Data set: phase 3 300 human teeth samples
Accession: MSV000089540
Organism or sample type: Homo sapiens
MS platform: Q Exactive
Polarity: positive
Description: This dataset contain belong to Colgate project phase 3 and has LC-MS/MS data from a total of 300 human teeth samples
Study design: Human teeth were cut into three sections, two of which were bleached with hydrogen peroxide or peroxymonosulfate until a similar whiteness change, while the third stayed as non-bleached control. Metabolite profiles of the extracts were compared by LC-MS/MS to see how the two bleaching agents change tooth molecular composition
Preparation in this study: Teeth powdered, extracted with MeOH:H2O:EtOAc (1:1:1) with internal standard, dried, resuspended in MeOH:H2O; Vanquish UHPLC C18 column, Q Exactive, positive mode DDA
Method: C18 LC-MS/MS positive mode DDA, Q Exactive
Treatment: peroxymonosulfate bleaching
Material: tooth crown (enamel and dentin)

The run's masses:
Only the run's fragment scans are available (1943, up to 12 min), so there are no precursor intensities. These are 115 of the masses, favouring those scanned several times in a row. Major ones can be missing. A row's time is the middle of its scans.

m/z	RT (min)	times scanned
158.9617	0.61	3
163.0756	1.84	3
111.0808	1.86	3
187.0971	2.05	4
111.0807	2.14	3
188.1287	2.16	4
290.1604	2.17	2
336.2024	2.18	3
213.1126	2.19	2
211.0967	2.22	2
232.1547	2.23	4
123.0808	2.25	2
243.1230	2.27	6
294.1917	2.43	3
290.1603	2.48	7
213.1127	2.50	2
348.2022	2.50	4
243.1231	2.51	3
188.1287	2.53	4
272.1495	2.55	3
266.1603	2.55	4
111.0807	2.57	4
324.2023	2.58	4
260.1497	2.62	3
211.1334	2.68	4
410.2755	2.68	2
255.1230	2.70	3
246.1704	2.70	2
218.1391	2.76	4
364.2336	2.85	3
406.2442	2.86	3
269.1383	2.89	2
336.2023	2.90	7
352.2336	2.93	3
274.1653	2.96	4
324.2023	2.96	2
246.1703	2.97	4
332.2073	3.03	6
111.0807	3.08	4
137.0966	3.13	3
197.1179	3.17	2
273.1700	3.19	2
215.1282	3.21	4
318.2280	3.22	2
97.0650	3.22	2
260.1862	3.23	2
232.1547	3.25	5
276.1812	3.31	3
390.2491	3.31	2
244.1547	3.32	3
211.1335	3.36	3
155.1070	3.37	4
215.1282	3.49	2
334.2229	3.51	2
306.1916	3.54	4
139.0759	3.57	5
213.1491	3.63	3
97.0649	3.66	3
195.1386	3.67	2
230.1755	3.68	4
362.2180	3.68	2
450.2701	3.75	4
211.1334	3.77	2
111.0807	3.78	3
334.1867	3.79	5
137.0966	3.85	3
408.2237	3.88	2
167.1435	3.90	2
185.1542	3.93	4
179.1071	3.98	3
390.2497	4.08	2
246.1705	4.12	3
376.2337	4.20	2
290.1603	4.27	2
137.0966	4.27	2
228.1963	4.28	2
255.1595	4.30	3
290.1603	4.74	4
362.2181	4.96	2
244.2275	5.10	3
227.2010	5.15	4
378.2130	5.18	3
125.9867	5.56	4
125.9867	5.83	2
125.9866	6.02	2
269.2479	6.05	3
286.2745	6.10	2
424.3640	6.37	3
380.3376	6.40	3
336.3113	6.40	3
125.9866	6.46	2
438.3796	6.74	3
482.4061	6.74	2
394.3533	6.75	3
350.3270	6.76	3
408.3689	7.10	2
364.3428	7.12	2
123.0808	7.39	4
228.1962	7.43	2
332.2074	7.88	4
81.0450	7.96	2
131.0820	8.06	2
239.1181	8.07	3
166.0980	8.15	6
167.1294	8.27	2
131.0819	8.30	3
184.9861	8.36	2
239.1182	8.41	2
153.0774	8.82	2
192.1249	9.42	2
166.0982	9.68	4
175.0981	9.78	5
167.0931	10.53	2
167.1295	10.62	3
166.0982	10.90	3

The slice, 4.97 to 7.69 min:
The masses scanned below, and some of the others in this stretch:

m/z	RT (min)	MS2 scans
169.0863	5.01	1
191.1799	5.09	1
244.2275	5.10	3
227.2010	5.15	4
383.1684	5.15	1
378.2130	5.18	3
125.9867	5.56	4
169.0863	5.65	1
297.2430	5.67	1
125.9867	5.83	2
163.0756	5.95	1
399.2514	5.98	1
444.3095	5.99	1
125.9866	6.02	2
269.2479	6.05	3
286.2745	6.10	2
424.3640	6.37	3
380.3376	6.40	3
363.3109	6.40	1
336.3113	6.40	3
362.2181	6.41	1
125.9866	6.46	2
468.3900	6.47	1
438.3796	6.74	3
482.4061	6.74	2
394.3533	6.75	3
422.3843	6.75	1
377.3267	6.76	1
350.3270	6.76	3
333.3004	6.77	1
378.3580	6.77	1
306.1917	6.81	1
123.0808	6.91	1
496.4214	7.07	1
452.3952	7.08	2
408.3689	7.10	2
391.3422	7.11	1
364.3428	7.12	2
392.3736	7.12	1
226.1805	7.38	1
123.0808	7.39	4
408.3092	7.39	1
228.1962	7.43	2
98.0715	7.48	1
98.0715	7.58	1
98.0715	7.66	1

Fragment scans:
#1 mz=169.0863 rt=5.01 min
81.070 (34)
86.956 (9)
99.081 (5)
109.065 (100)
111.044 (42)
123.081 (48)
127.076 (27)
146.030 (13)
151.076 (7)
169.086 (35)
The ion is C9H13O3+.
Fragment ions:
- 81.070 C6H9+
- 99.081 C6H11O+
- 109.065 C7H9O+
- 111.044 C6H7O2+
- 127.076 C7H11O2+
- 151.076 C9H11O2+
- 169.086 C9H13O3+ (precursor)

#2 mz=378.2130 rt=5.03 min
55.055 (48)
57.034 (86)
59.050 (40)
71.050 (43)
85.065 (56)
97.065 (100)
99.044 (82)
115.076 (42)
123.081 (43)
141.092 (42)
The ion is C17H32NO8+.
Fragment ions:
- 55.055 C4H7+
- 57.034 C3H5O+
- 59.050 C3H7O+
- 71.050 C4H7O+
- 85.065 C5H9O+
- 97.065 C6H9O+
- 99.044 C5H7O2+
- 115.076 C6H11O2+
- 141.092 C8H13O2+
Possible structures for C17H28O8 [M+NH4]+ (probability):
- 0.23 C(OCC(COCC1CO1)(COCC1CO1)COCC1CO1)C1CO1
- 0.77 not listed

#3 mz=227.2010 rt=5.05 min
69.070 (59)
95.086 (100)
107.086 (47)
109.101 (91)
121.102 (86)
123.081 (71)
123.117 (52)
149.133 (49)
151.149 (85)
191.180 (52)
The ion is C14H27O2+.
Fragment ions:
- 69.070 C5H9+
- 95.086 C7H11+
- 107.086 C8H11+
- 109.101 C8H13+
- 121.102 C9H13+
- 123.117 C9H15+
- 149.133 C11H17+
- 151.149 C11H19+
- 191.180 C14H23+

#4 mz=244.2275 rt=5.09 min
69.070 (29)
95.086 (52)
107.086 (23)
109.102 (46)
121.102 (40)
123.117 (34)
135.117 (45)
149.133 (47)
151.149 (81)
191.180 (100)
The ion is C14H30NO2+.
Fragment ions:
- 69.070 C5H9+
- 95.086 C7H11+
- 107.086 C8H11+
- 109.102 C8H13+
- 121.102 C9H13+
- 123.117 C9H15+
- 149.133 C11H17+
- 151.149 C11H19+
- 191.180 C14H23+

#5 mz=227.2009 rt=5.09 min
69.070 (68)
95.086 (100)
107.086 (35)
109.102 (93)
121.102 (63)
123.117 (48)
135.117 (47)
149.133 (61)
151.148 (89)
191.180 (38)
Likely formula C14H26O2 ([M+H]+, ion C14H27O2+).
Fragment ions:
- 69.070 C5H9+
- 95.086 C7H11+
- 107.086 C8H11+
- 109.102 C8H13+
- 121.102 C9H13+
- 123.117 C9H15+
- 149.133 C11H17+
- 151.148 C11H19+
- 191.180 C14H23+

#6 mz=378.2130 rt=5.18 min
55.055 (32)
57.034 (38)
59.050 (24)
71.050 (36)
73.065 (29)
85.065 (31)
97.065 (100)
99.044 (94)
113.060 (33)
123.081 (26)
The ion is C17H32NO8+.
Fragment ions:
- 55.055 C4H7+
- 57.034 C3H5O+
- 59.050 C3H7O+
- 71.050 C4H7O+
- 73.065 C4H9O+
- 85.065 C5H9O+
- 97.065 C6H9O+
- 99.044 C5H7O2+
- 113.060 C6H9O2+
Possible structures for C17H28O8 [M+NH4]+ (probability):
- 0.23 C(OCC(COCC1CO1)(COCC1CO1)COCC1CO1)C1CO1
- 0.77 not listed

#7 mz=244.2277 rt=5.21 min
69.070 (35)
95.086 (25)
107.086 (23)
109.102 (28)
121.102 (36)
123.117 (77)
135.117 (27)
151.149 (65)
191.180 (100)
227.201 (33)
Appears at about the same time as scan 5, and together they fit one molecule, C14H26O2, as [M+H]+ there and [M+NH4]+ here. So this ion is probably C14H30NO2+.
Fragment ions:
- 69.070 C5H9+
- 95.086 C7H11+
- 107.086 C8H11+
- 109.102 C8H13+
- 121.102 C9H13+
- 123.117 C9H15+
- 151.149 C11H19+
- 191.180 C14H23+
- 227.201 C14H27O2+

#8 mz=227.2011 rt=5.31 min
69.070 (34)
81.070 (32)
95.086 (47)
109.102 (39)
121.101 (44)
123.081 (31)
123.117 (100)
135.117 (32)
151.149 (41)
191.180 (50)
Likely formula C14H26O2 ([M+H]+, ion C14H27O2+).
Fragment ions:
- 69.070 C5H9+
- 81.070 C6H9+
- 95.086 C7H11+
- 109.102 C8H13+
- 121.101 C9H13+
- 123.117 C9H15+
- 151.149 C11H19+
- 191.180 C14H23+

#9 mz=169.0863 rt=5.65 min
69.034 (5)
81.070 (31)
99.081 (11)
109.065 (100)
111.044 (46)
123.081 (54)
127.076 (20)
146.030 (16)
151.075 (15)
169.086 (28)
Likely formula C9H12O3 ([M+H]+, ion C9H13O3+).
Fragment ions:
- 69.034 C4H5O+
- 81.070 C6H9+
- 99.081 C6H11O+
- 109.065 C7H9O+
- 111.044 C6H7O2+
- 127.076 C7H11O2+
- 151.075 C9H11O2+
- 169.086 C9H13O3+ (precursor)
Possible structures for C9H12O3 [M+H]+ (probability):
- 0.10 3,5-dimethyl-5-(2-oxopropyl)furan-2-one, CC(=O)CC1(C)C=C(C)C(=O)O1
- 0.08 3-methyl-2-(3-oxobutyl)-2H-furan-5-one, CC(=O)CCC1OC(=O)C=C1C
- 0.04 CC(=O)CC1(C)OC(C)=CC1=O (in silico)
- 0.78 not listed

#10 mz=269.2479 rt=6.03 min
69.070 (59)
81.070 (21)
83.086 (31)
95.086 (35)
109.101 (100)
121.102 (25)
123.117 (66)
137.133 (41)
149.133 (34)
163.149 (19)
Likely formula C17H32O2 ([M+H]+, ion C17H33O2+).
Fragment ions:
- 69.070 C5H9+
- 81.070 C6H9+
- 83.086 C6H11+
- 95.086 C7H11+
- 109.101 C8H13+
- 121.102 C9H13+
- 123.117 C9H15+
- 137.133 C10H17+
Possible structures for C17H32O2 [M+H]+ (probability):
- 0.16 CC(O)CC1C(C)(O)CCC2C(C)(C)CCCC21C
- 0.84 not listed

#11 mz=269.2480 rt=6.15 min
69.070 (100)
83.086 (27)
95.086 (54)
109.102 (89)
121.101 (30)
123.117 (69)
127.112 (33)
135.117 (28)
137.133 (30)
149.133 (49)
The ion is C17H33O2+.
Fragment ions:
- 69.070 C5H9+
- 83.086 C6H11+
- 95.086 C7H11+
- 109.102 C8H13+
- 121.101 C9H13+
- 123.117 C9H15+
- 127.112 C8H15O+
- 135.117 C10H15+
- 137.133 C10H17+

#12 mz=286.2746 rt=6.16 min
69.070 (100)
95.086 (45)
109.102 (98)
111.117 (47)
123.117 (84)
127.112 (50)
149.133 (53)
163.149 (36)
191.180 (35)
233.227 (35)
Comes out with scan 10, and together they fit one molecule, C17H32O2, as [M+H]+ there and [M+NH4]+ here. The ion is then C17H36NO2+.
Fragment ions:
- 69.070 C5H9+
- 95.086 C7H11+
- 109.102 C8H13+
- 111.117 C8H15+
- 123.117 C9H15+
- 127.112 C8H15O+
- 149.133 C11H17+
- 191.180 C14H23+
- 233.227 C17H29+

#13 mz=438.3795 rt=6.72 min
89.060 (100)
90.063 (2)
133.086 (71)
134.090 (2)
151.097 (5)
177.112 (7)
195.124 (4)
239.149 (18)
Likely formula C23H48O6 ([M+NH4]+, ion C23H52NO6+). Likely class: Organooxygen compounds.
Fragment ions:
- 151.097 C6H15O4+
- 195.124 C8H19O5+
- 239.149 C10H23O6+
Possible structures for C23H48O6 [M+NH4]+ (probability):
- 0.13 2-[2-[2-[2-(2-tridecoxyethoxy)ethoxy]ethoxy]ethoxy]ethanol, CCCCCCCCCCCCCOCCOCCOCCOCCOCCO
- 0.08 CCCCCCCCCCCC(C)OCCOCCOCCOCCOCCO (in silico)
- 0.03 CCCCCCCC(CCCCC)OCCOCCOCCOCCOCCO
- 0.76 not listed

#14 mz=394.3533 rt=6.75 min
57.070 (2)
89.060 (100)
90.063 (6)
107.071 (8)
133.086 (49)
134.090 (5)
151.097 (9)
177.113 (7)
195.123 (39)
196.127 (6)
Likely formula C21H44O5 ([M+NH4]+, ion C21H48NO5+). Likely class: Organooxygen compounds.
Fragment ions:
- 107.071 C4H11O3+
- 151.097 C6H15O4+
- 195.123 C8H19O5+
Possible structures for C21H44O5 [M+NH4]+ (probability):
- 0.13 2-[2-[2-(2-tridecoxyethoxy)ethoxy]ethoxy]ethanol, CCCCCCCCCCCCCOCCOCCOCCOCCO
- 0.06 2-[2-[2-(2-tridecan-7-yloxyethoxy)ethoxy]ethoxy]ethanol, CCCCCCC(CCCCCC)OCCOCCOCCOCCO
- 0.04 CCCCCCCCCCCC(C)OCCOCCOCCOCCO (in silico)
- 0.77 not listed

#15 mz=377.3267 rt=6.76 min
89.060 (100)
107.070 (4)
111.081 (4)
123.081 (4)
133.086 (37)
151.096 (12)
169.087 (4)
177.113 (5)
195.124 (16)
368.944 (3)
Appears at about the same time as scan 14, and the two masses fit one molecule, C21H44O5, as [M+NH4]+ there and [M+H]+ here. [M+H]+ of C21H44O5; a weak lead is 2-[2-[2-(2-tridecoxyethoxy)ethoxy]ethoxy]ethanol, CCCCCCCCCCCCCOCCOCCOCCOCCO or something close to it. Likely class: Organooxygen compounds.
Fragment ions:
- 107.070 C4H11O3+
- 151.096 C6H15O4+
- 195.124 C8H19O5+
Possible structures for C21H44O5 [M+H]+ (probability):
- 0.42 2-[2-[2-(2-tridecoxyethoxy)ethoxy]ethoxy]ethanol, CCCCCCCCCCCCCOCCOCCOCCOCCO
- 0.58 not listed

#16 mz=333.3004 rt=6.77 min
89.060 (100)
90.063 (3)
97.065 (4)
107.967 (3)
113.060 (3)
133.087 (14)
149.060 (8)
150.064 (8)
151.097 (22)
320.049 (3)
[M+H]+ of C19H40O4; a weak lead is 2-[2-(2-tridecoxyethoxy)ethoxy]ethanol, CCCCCCCCCCCCCOCCOCCOCCO or something close to it. Likely class: Organooxygen compounds.
Fragment ions:
- 97.065 C6H9O+
- 151.097 C6H15O4+

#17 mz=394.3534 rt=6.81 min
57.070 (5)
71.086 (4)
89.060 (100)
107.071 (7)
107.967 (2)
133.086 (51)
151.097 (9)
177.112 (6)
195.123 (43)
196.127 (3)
Appears at about the same time as scan 15, and the two masses fit one molecule, C21H44O5, as [M+H]+ there and [M+NH4]+ here. The ion is then C21H48NO5+.
Fragment ions:
- 57.070 C4H9+
- 107.071 C4H11O3+
- 151.097 C6H15O4+
- 195.123 C8H19O5+
Possible structures for C21H44O5 [M+NH4]+ (probability):
- 0.13 2-[2-[2-(2-tridecoxyethoxy)ethoxy]ethoxy]ethanol, CCCCCCCCCCCCCOCCOCCOCCOCCO
- 0.06 2-[2-[2-(2-tridecan-7-yloxyethoxy)ethoxy]ethoxy]ethanol, CCCCCCC(CCCCCC)OCCOCCOCCOCCO
- 0.04 CCCCCCCCCCCC(C)OCCOCCOCCOCCO (in silico)
- 0.77 not listed

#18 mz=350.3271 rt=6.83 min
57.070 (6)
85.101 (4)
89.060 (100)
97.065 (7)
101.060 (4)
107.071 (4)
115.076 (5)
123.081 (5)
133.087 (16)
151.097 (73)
Appears at about the same time as scan 16, and the two masses fit one molecule, C19H40O4, as [M+H]+ there and [M+NH4]+ here. So this ion is probably C19H44NO4+.
Fragment ions:
- 57.070 C4H9+
- 85.101 C6H13+
- 97.065 C6H9O+
- 101.060 C5H9O2+
- 107.071 C4H11O3+
- 115.076 C6H11O2+
- 151.097 C6H15O4+
Possible structures for C19H40O4 [M+NH4]+ (probability):
- 0.50 2-[2-(2-tridecoxyethoxy)ethoxy]ethanol, CCCCCCCCCCCCCOCCOCCOCCO
- 0.09 2-[2-(2-tridecan-2-yloxyethoxy)ethoxy]ethanol, CCCCCCCCCCCC(C)OCCOCCOCCO
- 0.41 not listed

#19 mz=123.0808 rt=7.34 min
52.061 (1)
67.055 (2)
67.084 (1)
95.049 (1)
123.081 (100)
The ion is C8H11O+.
Fragment ions:
- 67.055 C5H7+
- 95.049 C6H7O+
Possible structures for C8H10O [M+H]+ (probability):
- 0.09 2-but-2-en-2-ylfuran, CC=C(C)c1ccco1
- 0.05 4,5,6,7-tetrahydrocyclopenta[b]pyran, C1=COC2=C(C1)CCC2
- 0.04 1-cyclopent-2-en-1-ylprop-2-en-1-one, C=CC(=O)C1C=CCC1
- 0.82 not listed

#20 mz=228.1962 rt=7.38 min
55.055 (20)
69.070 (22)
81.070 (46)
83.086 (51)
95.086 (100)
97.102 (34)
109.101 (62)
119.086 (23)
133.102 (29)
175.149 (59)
The ion is C13H26NO2+. Likely class: Fatty Acyls.
Fragment ions:
- 55.055 C4H7+
- 69.070 C5H9+
- 81.070 C6H9+
- 83.086 C6H11+
- 95.086 C7H11+
- 97.102 C7H13+
- 109.101 C8H13+
- 119.086 C9H11+
- 133.102 C10H13+
- 175.149 C13H19+

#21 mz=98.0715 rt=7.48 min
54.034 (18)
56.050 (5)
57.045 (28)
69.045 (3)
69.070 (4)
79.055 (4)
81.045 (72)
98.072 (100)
The ion is C4H8N3+.
Fragment ions:
- 54.034 C3H4N+
- 56.050 C3H6N+
- 57.045 C2H5N2+
- 69.045 C3H5N2+
- 81.045 C4H5N2+
- 98.072 C4H8N3+ (precursor)

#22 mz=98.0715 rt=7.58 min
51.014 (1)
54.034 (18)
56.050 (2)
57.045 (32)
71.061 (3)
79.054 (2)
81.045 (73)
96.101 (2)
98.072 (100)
The ion is C4H8N3+.
Fragment ions:
- 54.034 C3H4N+
- 57.045 C2H5N2+
- 81.045 C4H5N2+
- 98.072 C4H8N3+ (precursor)

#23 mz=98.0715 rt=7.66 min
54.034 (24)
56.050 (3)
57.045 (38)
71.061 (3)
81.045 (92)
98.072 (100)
The ion is C4H8N3+.
Fragment ions:
- 54.034 C3H4N+
- 57.045 C2H5N2+
- 81.045 C4H5N2+
- 98.072 C4H8N3+ (precursor)

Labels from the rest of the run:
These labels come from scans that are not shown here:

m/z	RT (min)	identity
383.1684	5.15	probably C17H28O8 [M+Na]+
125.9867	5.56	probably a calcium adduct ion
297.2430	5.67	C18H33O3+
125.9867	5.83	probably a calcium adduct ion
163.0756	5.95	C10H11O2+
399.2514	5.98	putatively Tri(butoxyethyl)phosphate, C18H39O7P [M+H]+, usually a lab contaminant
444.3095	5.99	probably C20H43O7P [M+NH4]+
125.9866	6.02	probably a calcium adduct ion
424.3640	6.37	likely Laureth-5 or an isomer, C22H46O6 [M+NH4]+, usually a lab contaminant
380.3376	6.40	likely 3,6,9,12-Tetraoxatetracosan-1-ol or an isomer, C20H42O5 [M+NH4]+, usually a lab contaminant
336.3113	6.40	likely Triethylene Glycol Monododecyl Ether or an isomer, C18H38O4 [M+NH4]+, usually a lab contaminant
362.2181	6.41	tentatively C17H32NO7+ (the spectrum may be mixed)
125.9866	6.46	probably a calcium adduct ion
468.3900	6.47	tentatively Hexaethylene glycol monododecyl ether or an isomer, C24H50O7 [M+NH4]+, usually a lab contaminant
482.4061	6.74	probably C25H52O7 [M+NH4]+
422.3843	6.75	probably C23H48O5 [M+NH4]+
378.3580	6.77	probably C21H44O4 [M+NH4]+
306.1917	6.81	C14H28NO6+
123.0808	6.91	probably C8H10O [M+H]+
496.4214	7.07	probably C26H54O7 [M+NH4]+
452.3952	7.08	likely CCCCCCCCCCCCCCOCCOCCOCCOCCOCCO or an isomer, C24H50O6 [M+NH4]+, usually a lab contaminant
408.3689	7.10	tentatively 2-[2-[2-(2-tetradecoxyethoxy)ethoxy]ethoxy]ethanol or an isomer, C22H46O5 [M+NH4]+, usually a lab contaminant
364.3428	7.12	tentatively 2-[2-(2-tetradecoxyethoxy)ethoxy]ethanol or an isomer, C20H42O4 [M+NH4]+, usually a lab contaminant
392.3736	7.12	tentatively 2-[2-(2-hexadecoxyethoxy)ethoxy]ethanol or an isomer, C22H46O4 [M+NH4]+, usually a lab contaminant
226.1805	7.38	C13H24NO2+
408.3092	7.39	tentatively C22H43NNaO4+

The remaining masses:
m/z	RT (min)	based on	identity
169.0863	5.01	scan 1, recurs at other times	C9H13O3+ (perhaps background, or a peak's tail)
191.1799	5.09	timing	probably [M+H-2H2O]+ of the molecule that gives 227.2010 (C14H26O2)
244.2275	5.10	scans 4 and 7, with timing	probably [M+NH4]+ of the molecule that gives 227.2010 (C14H26O2)
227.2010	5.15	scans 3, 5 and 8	probably C14H26O2 [M+H]+
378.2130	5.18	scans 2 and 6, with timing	probably [M+NH4]+ of the molecule that gives 383.1684 (C17H28O8)
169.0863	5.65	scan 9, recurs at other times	probably C9H12O3 [M+H]+ (perhaps background, or a peak's tail)
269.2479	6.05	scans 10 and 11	probably C17H32O2 [M+H]+
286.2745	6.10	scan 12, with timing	probably [M+NH4]+ of the molecule that gives 269.2479 (C17H32O2)
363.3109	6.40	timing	probably [M+H]+ of the molecule that gives 380.3376 (likely 3,6,9,12-Tetraoxatetracosan-1-ol or an isomer), usually a lab contaminant
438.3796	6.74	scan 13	probably C23H48O6 [M+NH4]+
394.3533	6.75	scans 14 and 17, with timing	probably [M+NH4]+ of the molecule that gives 377.3267 (C21H44O5), usually a lab contaminant
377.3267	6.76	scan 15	tentatively 2-[2-[2-(2-tridecoxyethoxy)ethoxy]ethoxy]ethanol or an isomer, C21H44O5 [M+H]+, usually a lab contaminant
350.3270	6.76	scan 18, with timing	probably [M+NH4]+ of the molecule that gives 333.3004 (tentatively 2-[2-(2-tridecoxyethoxy)ethoxy]ethanol or an isomer), usually a lab contaminant
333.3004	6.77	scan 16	tentatively 2-[2-(2-tridecoxyethoxy)ethoxy]ethanol or an isomer, C19H40O4 [M+H]+, usually a lab contaminant
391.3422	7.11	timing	probably [M+H]+ of the molecule that gives 408.3689 (C22H46O5), usually a lab contaminant
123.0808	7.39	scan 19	C8H11O+
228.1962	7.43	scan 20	C13H26NO2+
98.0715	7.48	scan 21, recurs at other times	C4H8N3+ (perhaps background, or a peak's tail)
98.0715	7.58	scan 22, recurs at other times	C4H8N3+ (perhaps background, or a peak's tail)
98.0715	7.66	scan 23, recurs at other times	C4H8N3+ (perhaps background, or a peak's tail)

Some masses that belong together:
- At 5.15 min, 3 masses probably come from one molecule, C14H26O2: 227.2010 [M+H]+, 244.2275 [M+NH4]+ and 191.1799 [M+H-2H2O]+.
- At 5.15 min, 2 masses probably come from one molecule, C17H28O8: 383.1684 [M+Na]+ and 378.2130 [M+NH4]+.
- At 6.05 min, 2 masses probably come from one molecule, C17H32O2: 269.2479 [M+H]+ and 286.2745 [M+NH4]+.
- At 6.40 min, 2 masses probably come from one molecule, likely 3,6,9,12-Tetraoxatetracosan-1-ol or an isomer (C20H42O5), usually a lab contaminant: 380.3376 [M+NH4]+ and 363.3109 [M+H]+.
- At 6.76 min, 2 masses probably come from one molecule, tentatively 2-[2-[2-(2-tridecoxyethoxy)ethoxy]ethoxy]ethanol or an isomer (C21H44O5), usually a lab contaminant: 377.3267 [M+H]+ and 394.3533 [M+NH4]+.
- At 6.77 min, 2 masses probably come from one molecule, tentatively 2-[2-(2-tridecoxyethoxy)ethoxy]ethanol or an isomer (C19H40O4), usually a lab contaminant: 333.3004 [M+H]+ and 350.3270 [M+NH4]+.
- At 7.10 min, 2 masses probably come from one molecule, tentatively 2-[2-[2-(2-tetradecoxyethoxy)ethoxy]ethoxy]ethanol or an isomer (C22H46O5), usually a lab contaminant: 408.3689 [M+NH4]+ and 391.3422 [M+H]+.